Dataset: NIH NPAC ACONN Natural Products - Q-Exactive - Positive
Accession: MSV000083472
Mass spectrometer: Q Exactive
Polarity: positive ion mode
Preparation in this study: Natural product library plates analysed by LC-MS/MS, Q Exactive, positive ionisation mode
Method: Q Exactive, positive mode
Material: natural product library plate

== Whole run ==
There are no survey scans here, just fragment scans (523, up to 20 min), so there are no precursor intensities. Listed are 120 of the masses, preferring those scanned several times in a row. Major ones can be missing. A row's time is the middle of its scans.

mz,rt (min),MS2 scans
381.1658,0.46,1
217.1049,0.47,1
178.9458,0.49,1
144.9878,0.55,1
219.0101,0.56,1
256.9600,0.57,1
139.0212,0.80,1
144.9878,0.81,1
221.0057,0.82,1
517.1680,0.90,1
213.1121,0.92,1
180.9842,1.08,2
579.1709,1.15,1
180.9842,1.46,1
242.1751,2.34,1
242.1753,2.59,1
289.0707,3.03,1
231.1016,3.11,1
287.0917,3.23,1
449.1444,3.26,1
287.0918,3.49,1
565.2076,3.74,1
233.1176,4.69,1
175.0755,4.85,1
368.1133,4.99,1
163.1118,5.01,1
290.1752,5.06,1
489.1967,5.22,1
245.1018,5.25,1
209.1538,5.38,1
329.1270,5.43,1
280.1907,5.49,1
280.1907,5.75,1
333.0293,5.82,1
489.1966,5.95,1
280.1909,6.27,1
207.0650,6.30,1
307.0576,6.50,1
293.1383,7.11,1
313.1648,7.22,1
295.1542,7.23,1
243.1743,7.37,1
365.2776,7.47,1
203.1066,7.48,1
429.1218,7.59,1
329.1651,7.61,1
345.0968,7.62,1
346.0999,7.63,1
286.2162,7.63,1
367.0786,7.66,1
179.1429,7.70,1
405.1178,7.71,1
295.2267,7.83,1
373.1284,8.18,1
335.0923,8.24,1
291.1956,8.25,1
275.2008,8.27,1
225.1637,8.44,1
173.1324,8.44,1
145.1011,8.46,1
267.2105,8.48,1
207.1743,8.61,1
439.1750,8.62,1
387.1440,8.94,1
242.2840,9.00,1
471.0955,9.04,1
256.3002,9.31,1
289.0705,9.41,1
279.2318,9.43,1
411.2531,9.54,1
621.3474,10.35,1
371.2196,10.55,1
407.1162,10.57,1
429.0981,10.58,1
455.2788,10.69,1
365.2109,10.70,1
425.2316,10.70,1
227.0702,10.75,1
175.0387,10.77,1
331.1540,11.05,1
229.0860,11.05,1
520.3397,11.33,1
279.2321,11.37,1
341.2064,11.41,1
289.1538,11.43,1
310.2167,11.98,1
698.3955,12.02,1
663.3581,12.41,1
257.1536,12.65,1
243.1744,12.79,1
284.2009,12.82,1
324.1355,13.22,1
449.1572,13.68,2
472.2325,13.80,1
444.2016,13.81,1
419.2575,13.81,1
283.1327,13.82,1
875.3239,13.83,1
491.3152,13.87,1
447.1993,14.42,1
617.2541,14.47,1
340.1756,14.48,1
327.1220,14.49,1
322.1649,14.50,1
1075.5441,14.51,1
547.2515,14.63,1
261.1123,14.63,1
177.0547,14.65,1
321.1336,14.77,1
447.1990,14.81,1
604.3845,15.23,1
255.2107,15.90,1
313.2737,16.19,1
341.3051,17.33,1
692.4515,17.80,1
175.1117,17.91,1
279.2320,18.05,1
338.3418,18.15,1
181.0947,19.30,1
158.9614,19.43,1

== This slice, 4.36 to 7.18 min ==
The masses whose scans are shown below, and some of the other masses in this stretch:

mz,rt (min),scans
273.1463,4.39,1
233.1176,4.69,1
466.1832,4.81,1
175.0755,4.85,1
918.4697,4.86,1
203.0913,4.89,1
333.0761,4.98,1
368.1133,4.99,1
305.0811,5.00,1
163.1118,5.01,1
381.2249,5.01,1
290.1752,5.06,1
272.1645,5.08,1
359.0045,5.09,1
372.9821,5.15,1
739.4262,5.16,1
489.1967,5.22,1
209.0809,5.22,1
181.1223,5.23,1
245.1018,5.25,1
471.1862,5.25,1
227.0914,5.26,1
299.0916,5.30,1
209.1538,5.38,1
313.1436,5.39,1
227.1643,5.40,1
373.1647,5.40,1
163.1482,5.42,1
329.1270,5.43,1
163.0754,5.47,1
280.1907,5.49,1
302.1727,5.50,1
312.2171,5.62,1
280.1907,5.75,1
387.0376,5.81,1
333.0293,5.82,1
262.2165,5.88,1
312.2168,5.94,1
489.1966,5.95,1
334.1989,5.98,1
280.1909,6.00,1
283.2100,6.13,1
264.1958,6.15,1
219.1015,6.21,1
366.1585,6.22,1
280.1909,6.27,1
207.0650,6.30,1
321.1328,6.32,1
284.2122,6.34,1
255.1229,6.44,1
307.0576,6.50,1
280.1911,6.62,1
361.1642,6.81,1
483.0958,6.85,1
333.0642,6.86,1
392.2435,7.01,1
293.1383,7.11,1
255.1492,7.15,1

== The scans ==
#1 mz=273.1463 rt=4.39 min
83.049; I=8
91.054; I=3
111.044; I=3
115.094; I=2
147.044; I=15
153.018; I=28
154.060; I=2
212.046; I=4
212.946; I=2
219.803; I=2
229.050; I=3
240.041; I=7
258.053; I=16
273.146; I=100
By mass alone: 111.044 C6H7O2+, 91.054 C7H7+, 83.049 C5H7O+. Formula: undetermined. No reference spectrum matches.

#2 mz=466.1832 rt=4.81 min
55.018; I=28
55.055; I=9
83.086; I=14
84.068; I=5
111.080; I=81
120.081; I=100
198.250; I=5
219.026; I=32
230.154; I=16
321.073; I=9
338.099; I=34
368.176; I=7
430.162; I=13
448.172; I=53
Mass differences fit H2O to 448.172, 2 H2O to 430.162. Candidate ion formulas, none certain: C24H29NNaO7+ 0.56; C30H28NO2S+ 0.18; C22H32N3O4S2+ 0.15. If right, neutral C24H29NO7, [M+Na]+. If C24H29NNaO7+: assigned ions: 448.172 C24H27NNaO6+, 338.099 C17H17NNaO5+, 321.073 C17H14NaO5+, 230.154 C15H20NO+, 219.026 C9H8NaO5+, 120.081 C8H10N+, 111.080 C7H11O+, 83.086 C6H11+, 55.055 C4H7+, 55.018 C3H3O+. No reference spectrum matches.

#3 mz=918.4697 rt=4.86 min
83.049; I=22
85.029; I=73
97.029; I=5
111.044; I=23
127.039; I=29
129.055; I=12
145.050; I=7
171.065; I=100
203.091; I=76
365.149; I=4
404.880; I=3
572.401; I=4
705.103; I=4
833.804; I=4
Ion C44H72NO19+, likely [M+NH4]+ of C44H68O19; structure open.
Peaks: m/z 83.049 C5H7O+; m/z 85.029 C4H5O2+; m/z 97.029 C5H5O2+; m/z 111.044 C6H7O2+; m/z 127.039 C6H7O3+; m/z 129.055 C6H9O3+; m/z 145.050 C6H9O4+; m/z 171.065 C8H11O4+; m/z 203.091 C9H15O5+
Possible structures for C44H68O19 [M+NH4]+ (probability): COC1CC(OC2CCC3(C)C(CCC4C3CCC3(C)C(C5=CC(=O)OC5)C(OC(C)=O)CC43O)C2)OC(C)C1OC1OC(COC2OC(CO)C(O)C(O)C2O)C(O)C(O)C1O 0.11; COC1C(O)C(C)OC(OC2C(CO)OC(OCC3OC(OC4CCC5(C)C(CCC6C5CCC5(C)C(C7=CC(=O)OC7)CCC65O)C4)C(O)C(O)C3O)C(O)C2O)C1OC(C)=O 0.04; none of these 0.85

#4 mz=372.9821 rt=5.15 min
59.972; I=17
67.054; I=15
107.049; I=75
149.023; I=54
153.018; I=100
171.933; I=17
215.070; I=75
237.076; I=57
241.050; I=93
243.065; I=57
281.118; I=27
By mass alone: 149.023 C8H5O3+, 107.049 C7H7O+, 67.054 C5H7+. Possible markers: 149.023 (phthalate). Candidate ion formulas, none certain: C13H11BrFN2O5+ 0.13. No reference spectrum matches.

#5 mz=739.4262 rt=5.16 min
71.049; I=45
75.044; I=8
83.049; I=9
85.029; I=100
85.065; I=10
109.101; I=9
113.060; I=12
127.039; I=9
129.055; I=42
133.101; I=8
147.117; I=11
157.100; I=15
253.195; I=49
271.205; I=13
Tentatively CC1OC(OC2C(OC3CCC4(C)C(=CCC5C4CCC4(C)C5CC5OC6(CCC(CO)CO6)C(C)C54)C3)OC(CO)C(O)C2O)C(O)C(O)C1O or a related isomer (C39H62O13, [M+H]+). Class: Steroids and steroid derivatives.
Peaks: m/z 71.049 C4H7O+; m/z 75.044 C3H7O2+; m/z 83.049 C5H7O+; m/z 85.029 C4H5O2+; m/z 85.065 C5H9O+; m/z 109.101 C8H13+; m/z 113.060 C6H9O2+; m/z 127.039 C6H7O3+; m/z 129.055 C6H9O3+; m/z 133.101 C10H13+; m/z 147.117 C11H15+; m/z 157.100 C12H13+; m/z 253.195 C19H25+; m/z 271.205 C19H27O+

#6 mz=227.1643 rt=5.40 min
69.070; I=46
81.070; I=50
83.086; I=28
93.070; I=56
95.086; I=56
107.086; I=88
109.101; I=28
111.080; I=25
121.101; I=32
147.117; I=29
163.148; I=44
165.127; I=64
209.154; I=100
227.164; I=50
Ion C13H23O3+, likely [M+H]+ of C13H22O3; structure open.
Peaks: m/z 69.070 C5H9+; m/z 81.070 C6H9+; m/z 83.086 C6H11+; m/z 93.070 C7H9+; m/z 95.086 C7H11+; m/z 107.086 C8H11+; m/z 109.101 C8H13+; m/z 111.080 C7H11O+; m/z 121.101 C9H13+; m/z 147.117 C11H15+; m/z 163.148 C12H19+ loss of CH2O2 + H2O; m/z 165.127 C11H17O+ loss of C2H6O2; m/z 209.154 C13H21O2+ loss of H2O; m/z 227.164 C13H23O3+ (precursor)

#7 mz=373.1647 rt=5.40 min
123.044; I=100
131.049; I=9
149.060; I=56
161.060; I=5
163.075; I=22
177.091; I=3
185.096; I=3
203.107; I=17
Composition C21H25O6+; not identified further.
Peaks: m/z 123.044 C7H7O2+; m/z 131.049 C9H7O+; m/z 149.060 C9H9O2+; m/z 161.060 C10H9O2+; m/z 163.075 C10H11O2+; m/z 203.107 C13H15O2+

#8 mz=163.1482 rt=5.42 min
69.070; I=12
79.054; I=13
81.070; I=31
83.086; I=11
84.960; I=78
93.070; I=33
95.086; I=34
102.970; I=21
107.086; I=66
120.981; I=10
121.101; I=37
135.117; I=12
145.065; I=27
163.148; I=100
Composition C12H19+; not identified further.
Peaks: m/z 69.070 C5H9+ loss of C7H10; m/z 79.054 C6H7+ loss of C6H12; m/z 81.070 C6H9+ loss of C6H10; m/z 83.086 C6H11+ loss of C6H8; m/z 93.070 C7H9+ loss of C5H10; m/z 95.086 C7H11+ loss of C5H8; m/z 107.086 C8H11+ loss of C4H8; m/z 121.101 C9H13+ loss of C3H6; m/z 135.117 C10H15+ loss of C2H4; m/z 163.148 C12H19+ (precursor)

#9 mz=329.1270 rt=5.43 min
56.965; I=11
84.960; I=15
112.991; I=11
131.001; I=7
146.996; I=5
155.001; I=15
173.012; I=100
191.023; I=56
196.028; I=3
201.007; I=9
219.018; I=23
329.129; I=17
Reads as calcium adduct ion (CaC14H25O6+).

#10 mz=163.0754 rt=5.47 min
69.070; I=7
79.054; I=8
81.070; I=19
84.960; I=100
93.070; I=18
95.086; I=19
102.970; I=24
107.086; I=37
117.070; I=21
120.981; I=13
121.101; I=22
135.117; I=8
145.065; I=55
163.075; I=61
Composition C10H11O2+; not identified further.
Peaks: m/z 79.054 C6H7+ loss of C4H4O2; m/z 81.070 C6H9+ loss of C4H2O2; m/z 93.070 C7H9+ loss of C3H2O2; m/z 107.086 C8H11+ loss of C2O2; m/z 117.070 C9H9+ loss of CH2O2; m/z 145.065 C10H9O+ loss of H2O; m/z 163.075 C10H11O2+ (precursor)

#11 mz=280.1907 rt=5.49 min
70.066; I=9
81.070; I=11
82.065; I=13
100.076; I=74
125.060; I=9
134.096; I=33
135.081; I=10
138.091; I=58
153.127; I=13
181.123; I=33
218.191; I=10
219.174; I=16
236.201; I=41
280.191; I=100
Composition C16H26NO3+; not identified further.
Peaks: m/z 70.066 C4H8N+; m/z 81.070 C6H9+; m/z 82.065 C5H8N+; m/z 100.076 C5H10NO+; m/z 125.060 C7H9O2+; m/z 134.096 C9H12N+; m/z 135.081 C9H11O+; m/z 138.091 C8H12NO+; m/z 153.127 C10H17O+; m/z 181.123 C11H17O2+ loss of C5H9NO; m/z 218.191 C15H24N+ loss of CH2O3; m/z 219.174 C15H23O+ loss of CH3NO2; m/z 236.201 C15H26NO+ loss of CO2; m/z 280.191 C16H26NO3+ (precursor)
Possible structures for C16H25NO3 [M+H]+ (probability): CC=CCCCCC(=O)C(C)C(=O)N1CCCC1C=O (in silico) 0.13; CC=CCCCCC(=O)C1(C)C(=O)N2CCCC2C1O 0.12; none of these 0.75

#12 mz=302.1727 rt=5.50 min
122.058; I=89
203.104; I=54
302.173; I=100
Composition C16H25NNaO3+; not identified further.
Peaks: m/z 122.058 C5H9NNaO+; m/z 203.104 C11H16NaO2+ loss of C5H9NO; m/z 302.173 C16H25NNaO3+ (precursor)

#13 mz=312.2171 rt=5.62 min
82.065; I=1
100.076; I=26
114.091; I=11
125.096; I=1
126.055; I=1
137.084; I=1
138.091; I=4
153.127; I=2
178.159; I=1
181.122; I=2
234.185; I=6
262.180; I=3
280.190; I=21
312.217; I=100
Composition C17H30NO4+; not identified further.
Peaks: m/z 82.065 C5H8N+; m/z 100.076 C5H10NO+; m/z 114.091 C6H12NO+; m/z 125.096 C8H13O+; m/z 126.055 C6H8NO2+; m/z 138.091 C8H12NO+; m/z 153.127 C10H17O+; m/z 178.159 C12H20N+; m/z 181.122 C11H17O2+; m/z 234.185 C15H24NO+ loss of C2H6O3; m/z 262.180 C16H24NO2+; m/z 280.190 C16H26NO3+ loss of CH4O; m/z 312.217 C17H30NO4+ (precursor)

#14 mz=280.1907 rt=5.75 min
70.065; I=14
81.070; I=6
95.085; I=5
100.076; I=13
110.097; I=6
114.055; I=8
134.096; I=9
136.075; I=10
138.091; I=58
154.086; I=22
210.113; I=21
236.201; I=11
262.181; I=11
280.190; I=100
Composition C16H26NO3+; not identified further.
Peaks: m/z 70.065 C4H8N+; m/z 81.070 C6H9+; m/z 95.085 C7H11+; m/z 100.076 C5H10NO+; m/z 110.097 C7H12N+; m/z 114.055 C5H8NO2+; m/z 134.096 C9H12N+; m/z 136.075 C8H10NO+; m/z 138.091 C8H12NO+; m/z 154.086 C8H12NO2+; m/z 210.113 C11H16NO3+ loss of C5H10; m/z 236.201 C15H26NO+ loss of CO2; m/z 262.181 C16H24NO2+ loss of H2O; m/z 280.190 C16H26NO3+ (precursor)

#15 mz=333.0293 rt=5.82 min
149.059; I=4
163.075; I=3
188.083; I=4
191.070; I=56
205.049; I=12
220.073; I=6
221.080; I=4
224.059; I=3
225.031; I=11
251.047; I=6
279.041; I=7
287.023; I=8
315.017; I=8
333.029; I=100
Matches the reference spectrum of 3-(3,3-dichloro-2-hydroxypropyl)-6,8-dimethoxyisochromen-1-one. Formula C14H14Cl2O5, ion [M+H]+, structure COc1cc(OC)c2c(=O)oc(CC(O)C(Cl)Cl)cc2c1.
Peaks: m/z 149.059 C9H9O2+; m/z 163.075 C10H11O2+; m/z 191.070 C11H11O3+; m/z 205.049 C11H9O4+ from *c1cc2cc(OC)cc(OC)c2c(=O)o1; m/z 220.073 C12H12O4+•; m/z 221.080 C12H13O4+ from *Cc1cc2cc(OC)cc(OC)c2c(=O)o1; m/z 225.031 C11H10ClO3+; m/z 251.047 C13H12ClO3+ loss of CH3ClO2; m/z 279.041 C14H12ClO4+; m/z 287.023 C13H13Cl2O3+ loss of CH2O2; m/z 315.017 C14H13Cl2O4+ loss of H2O; m/z 333.029 C14H15Cl2O5+ (precursor)

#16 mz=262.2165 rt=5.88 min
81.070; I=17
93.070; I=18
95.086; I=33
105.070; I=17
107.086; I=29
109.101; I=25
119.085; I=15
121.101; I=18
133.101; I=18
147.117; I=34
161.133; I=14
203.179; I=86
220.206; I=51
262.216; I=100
Composition C17H28NO+; not identified further.
Peaks: m/z 81.070 C6H9+; m/z 93.070 C7H9+; m/z 95.086 C7H11+; m/z 105.070 C8H9+; m/z 107.086 C8H11+; m/z 109.101 C8H13+; m/z 119.085 C9H11+; m/z 121.101 C9H13+; m/z 133.101 C10H13+; m/z 147.117 C11H15+; m/z 161.133 C12H17+; m/z 203.179 C15H23+ loss of C2H5NO; m/z 220.206 C15H26N+ loss of C2H2O; m/z 262.216 C17H28NO+ (precursor)

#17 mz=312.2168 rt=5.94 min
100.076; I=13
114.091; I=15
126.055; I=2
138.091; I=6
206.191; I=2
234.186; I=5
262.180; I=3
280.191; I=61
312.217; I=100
Composition C17H30NO4+; not identified further.
Peaks: m/z 100.076 C5H10NO+; m/z 114.091 C6H12NO+; m/z 138.091 C8H12NO+; m/z 262.180 C16H24NO2+; m/z 280.191 C16H26NO3+ loss of CH4O; m/z 312.217 C17H30NO4+ (precursor)

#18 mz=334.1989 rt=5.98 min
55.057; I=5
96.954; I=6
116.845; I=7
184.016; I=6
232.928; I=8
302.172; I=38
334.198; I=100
Best ion formula, uncertain: C17H29NNaO4+.
Peaks: m/z 302.172 C16H25NNaO3+ loss of CH4O; m/z 334.198 C17H29NNaO4+ (precursor)

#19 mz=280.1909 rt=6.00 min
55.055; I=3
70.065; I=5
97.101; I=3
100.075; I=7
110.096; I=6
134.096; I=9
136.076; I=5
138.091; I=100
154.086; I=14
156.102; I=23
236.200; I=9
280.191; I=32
Composition C16H26NO3+; not identified further.
Peaks: m/z 70.065 C4H8N+; m/z 100.075 C5H10NO+; m/z 110.096 C7H12N+; m/z 134.096 C9H12N+; m/z 136.076 C8H10NO+; m/z 138.091 C8H12NO+; m/z 154.086 C8H12NO2+; m/z 156.102 C8H14NO2+; m/z 236.200 C15H26NO+ loss of CO2; m/z 280.191 C16H26NO3+ (precursor)

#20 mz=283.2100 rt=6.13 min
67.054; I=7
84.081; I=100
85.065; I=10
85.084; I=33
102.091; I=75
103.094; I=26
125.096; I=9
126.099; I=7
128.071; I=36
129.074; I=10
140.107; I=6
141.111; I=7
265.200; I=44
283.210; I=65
Mass differences fit H2O to 265.200. By mass alone: 125.096 C8H13O+, 102.091 C5H12NO+, 85.065 C5H9O+, 84.081 C5H10N+, 67.054 C5H7+. Possible markers: 84.081 (lysine or pipecolate immonium). Formula: undetermined. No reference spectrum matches.

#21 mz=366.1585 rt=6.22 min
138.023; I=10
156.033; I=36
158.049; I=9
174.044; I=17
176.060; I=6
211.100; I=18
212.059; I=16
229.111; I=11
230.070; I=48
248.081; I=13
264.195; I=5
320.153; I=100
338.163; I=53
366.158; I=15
Reads as calcium adduct ion (CaC17H28NO5+).

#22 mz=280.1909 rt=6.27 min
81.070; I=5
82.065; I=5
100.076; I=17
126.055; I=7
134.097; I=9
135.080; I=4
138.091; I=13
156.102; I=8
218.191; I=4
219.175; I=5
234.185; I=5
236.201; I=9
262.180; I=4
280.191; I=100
Composition C16H26NO3+; not identified further.
Peaks: m/z 81.070 C6H9+; m/z 82.065 C5H8N+; m/z 100.076 C5H10NO+; m/z 126.055 C6H8NO2+; m/z 134.097 C9H12N+; m/z 135.080 C9H11O+; m/z 138.091 C8H12NO+; m/z 156.102 C8H14NO2+; m/z 218.191 C15H24N+ loss of CH2O3; m/z 219.175 C15H23O+ loss of CH3NO2; m/z 234.185 C15H24NO+ loss of CH2O2; m/z 236.201 C15H26NO+ loss of CO2; m/z 262.180 C16H24NO2+ loss of H2O; m/z 280.191 C16H26NO3+ (precursor)

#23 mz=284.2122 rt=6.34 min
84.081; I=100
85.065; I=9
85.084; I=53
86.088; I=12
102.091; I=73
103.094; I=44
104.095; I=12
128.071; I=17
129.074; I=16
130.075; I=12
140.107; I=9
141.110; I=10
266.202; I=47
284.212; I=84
Mass differences fit H2O to 266.202. By mass alone: 84.081 C5H10N+. Possible markers: 84.081 (lysine or pipecolate immonium). Formula: undetermined. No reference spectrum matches.

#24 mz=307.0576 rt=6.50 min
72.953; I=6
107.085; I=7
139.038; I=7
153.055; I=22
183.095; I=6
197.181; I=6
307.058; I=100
Composition C16H12NaO5+; not identified further. This ion alone may not settle the call.

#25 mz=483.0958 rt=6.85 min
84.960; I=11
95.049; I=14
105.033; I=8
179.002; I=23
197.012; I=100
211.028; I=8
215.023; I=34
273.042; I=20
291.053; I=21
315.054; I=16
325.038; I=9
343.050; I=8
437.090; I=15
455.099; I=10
Mass differences fit CH2O2 to 437.090. By mass alone: 95.049 C6H7O+. Formula: undetermined. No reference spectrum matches.

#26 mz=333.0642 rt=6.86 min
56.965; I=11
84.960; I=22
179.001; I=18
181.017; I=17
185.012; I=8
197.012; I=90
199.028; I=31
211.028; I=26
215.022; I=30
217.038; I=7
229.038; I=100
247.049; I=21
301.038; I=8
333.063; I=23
Likely metal adduct ion.

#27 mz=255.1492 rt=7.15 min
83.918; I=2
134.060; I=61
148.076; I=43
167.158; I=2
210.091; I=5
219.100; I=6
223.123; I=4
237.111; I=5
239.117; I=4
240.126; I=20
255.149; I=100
Tentatively N,N-dimethyl-4-[4-(methylamino)benzoyl]aniline, CNc1ccc(C(=O)c2ccc(N(C)C)cc2)cc1 (C16H18N2O, [M+H]+). Class: Benzene and substituted derivatives.
Peaks: m/z 134.060 C8H8NO+; m/z 148.076 C9H10NO+; m/z 210.091 C14H12NO+ loss of C2H7N; m/z 223.123 C15H15N2+ loss of CH4O; m/z 239.117 C15H15N2O+ loss of CH4; m/z 240.126 C15H16N2O+•; m/z 255.149 C16H19N2O+ (precursor)
Possible structures for C16H18N2O [M+H]+ (probability): N,N-dimethyl-4-[4-(methylamino)benzoyl]aniline, CNc1ccc(C(=O)c2ccc(N(C)C)cc2)cc1 0.62; none of these 0.38

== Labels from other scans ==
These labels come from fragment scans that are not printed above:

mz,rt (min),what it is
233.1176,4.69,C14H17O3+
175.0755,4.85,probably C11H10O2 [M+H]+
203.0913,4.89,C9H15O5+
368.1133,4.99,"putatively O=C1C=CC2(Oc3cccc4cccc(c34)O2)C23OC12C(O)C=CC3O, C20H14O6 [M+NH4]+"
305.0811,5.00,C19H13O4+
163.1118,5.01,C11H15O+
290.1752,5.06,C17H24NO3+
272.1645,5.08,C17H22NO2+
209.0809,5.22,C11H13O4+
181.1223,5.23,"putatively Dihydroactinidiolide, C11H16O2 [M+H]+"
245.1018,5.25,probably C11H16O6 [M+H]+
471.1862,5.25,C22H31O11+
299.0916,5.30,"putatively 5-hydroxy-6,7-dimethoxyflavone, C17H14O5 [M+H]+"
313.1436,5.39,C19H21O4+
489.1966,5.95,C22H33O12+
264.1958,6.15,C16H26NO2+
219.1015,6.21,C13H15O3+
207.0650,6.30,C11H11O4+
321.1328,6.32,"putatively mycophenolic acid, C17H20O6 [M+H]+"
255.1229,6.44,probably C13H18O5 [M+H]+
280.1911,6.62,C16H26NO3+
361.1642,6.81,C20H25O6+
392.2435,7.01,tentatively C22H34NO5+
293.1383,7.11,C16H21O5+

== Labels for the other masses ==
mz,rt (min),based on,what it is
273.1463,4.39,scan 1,unknown
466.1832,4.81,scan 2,unknown
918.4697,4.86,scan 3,probably C44H68O19 [M+NH4]+
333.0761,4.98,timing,probably [M+H-H2O]+ of the molecule that gives 368.1133 (C20H14O6)
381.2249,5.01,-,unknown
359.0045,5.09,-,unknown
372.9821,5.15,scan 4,unknown
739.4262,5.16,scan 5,"tentatively CC1OC(OC2C(OC3CCC4(C)C(=CCC5C4CCC4(C)C5CC5OC6(CCC(CO)CO6)C(C)C54)C3)OC(CO)C(O)C2O)C(O)C(O)C1O or an isomer, C39H62O13 [M+H]+"
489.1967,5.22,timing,probably [2M+H]+ of the molecule that gives 245.1018 (C11H16O6)
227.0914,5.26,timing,probably [M+H-H2O]+ of the molecule that gives 245.1018 (C11H16O6)
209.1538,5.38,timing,probably [M+H-H2O]+ of the molecule that gives 227.1643 (C13H22O3)
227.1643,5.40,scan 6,probably C13H22O3 [M+H]+
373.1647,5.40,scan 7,C21H25O6+
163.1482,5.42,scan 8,C12H19+
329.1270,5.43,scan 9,probably a calcium adduct ion
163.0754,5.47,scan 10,C10H11O2+
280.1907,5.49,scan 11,C16H26NO3+
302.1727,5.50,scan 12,C16H25NNaO3+
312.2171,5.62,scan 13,C17H30NO4+
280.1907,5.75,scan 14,C16H26NO3+
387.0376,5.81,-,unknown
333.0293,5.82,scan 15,"putatively 3-(3,3-dichloro-2-hydroxypropyl)-6,8-dimethoxyisochromen-1-one, C14H14Cl2O5 [M+H]+"
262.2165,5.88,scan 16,C17H28NO+
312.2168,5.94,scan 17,C17H30NO4+
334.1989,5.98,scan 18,tentatively C17H29NNaO4+
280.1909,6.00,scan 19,C16H26NO3+
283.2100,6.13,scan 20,unknown
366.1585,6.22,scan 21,probably a calcium adduct ion
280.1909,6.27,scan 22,C16H26NO3+
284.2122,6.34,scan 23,unknown
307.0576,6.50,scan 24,probably C16H12NaO5+
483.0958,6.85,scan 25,unknown
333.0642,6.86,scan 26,probably a metal adduct ion
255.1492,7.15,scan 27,"tentatively N,N-dimethyl-4-[4-(methylamino)benzoyl]aniline, C16H18N2O [M+H]+, usually a lab contaminant"

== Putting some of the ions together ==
- At 4.99 min, 2 masses probably come from one molecule, putatively O=C1C=CC2(Oc3cccc4cccc(c34)O2)C23OC12C(O)C=CC3O (C20H14O6): 368.1133 [M+NH4]+ and 333.0761 [M+H-H2O]+.
- At 5.25 min, 3 masses probably come from one molecule, C11H16O6: 245.1018 [M+H]+, 227.0914 [M+H-H2O]+ and 489.1967 [2M+H]+.
- At 5.40 min, 2 masses probably come from one molecule, C13H22O3: 227.1643 [M+H]+ and 209.1538 [M+H-H2O]+.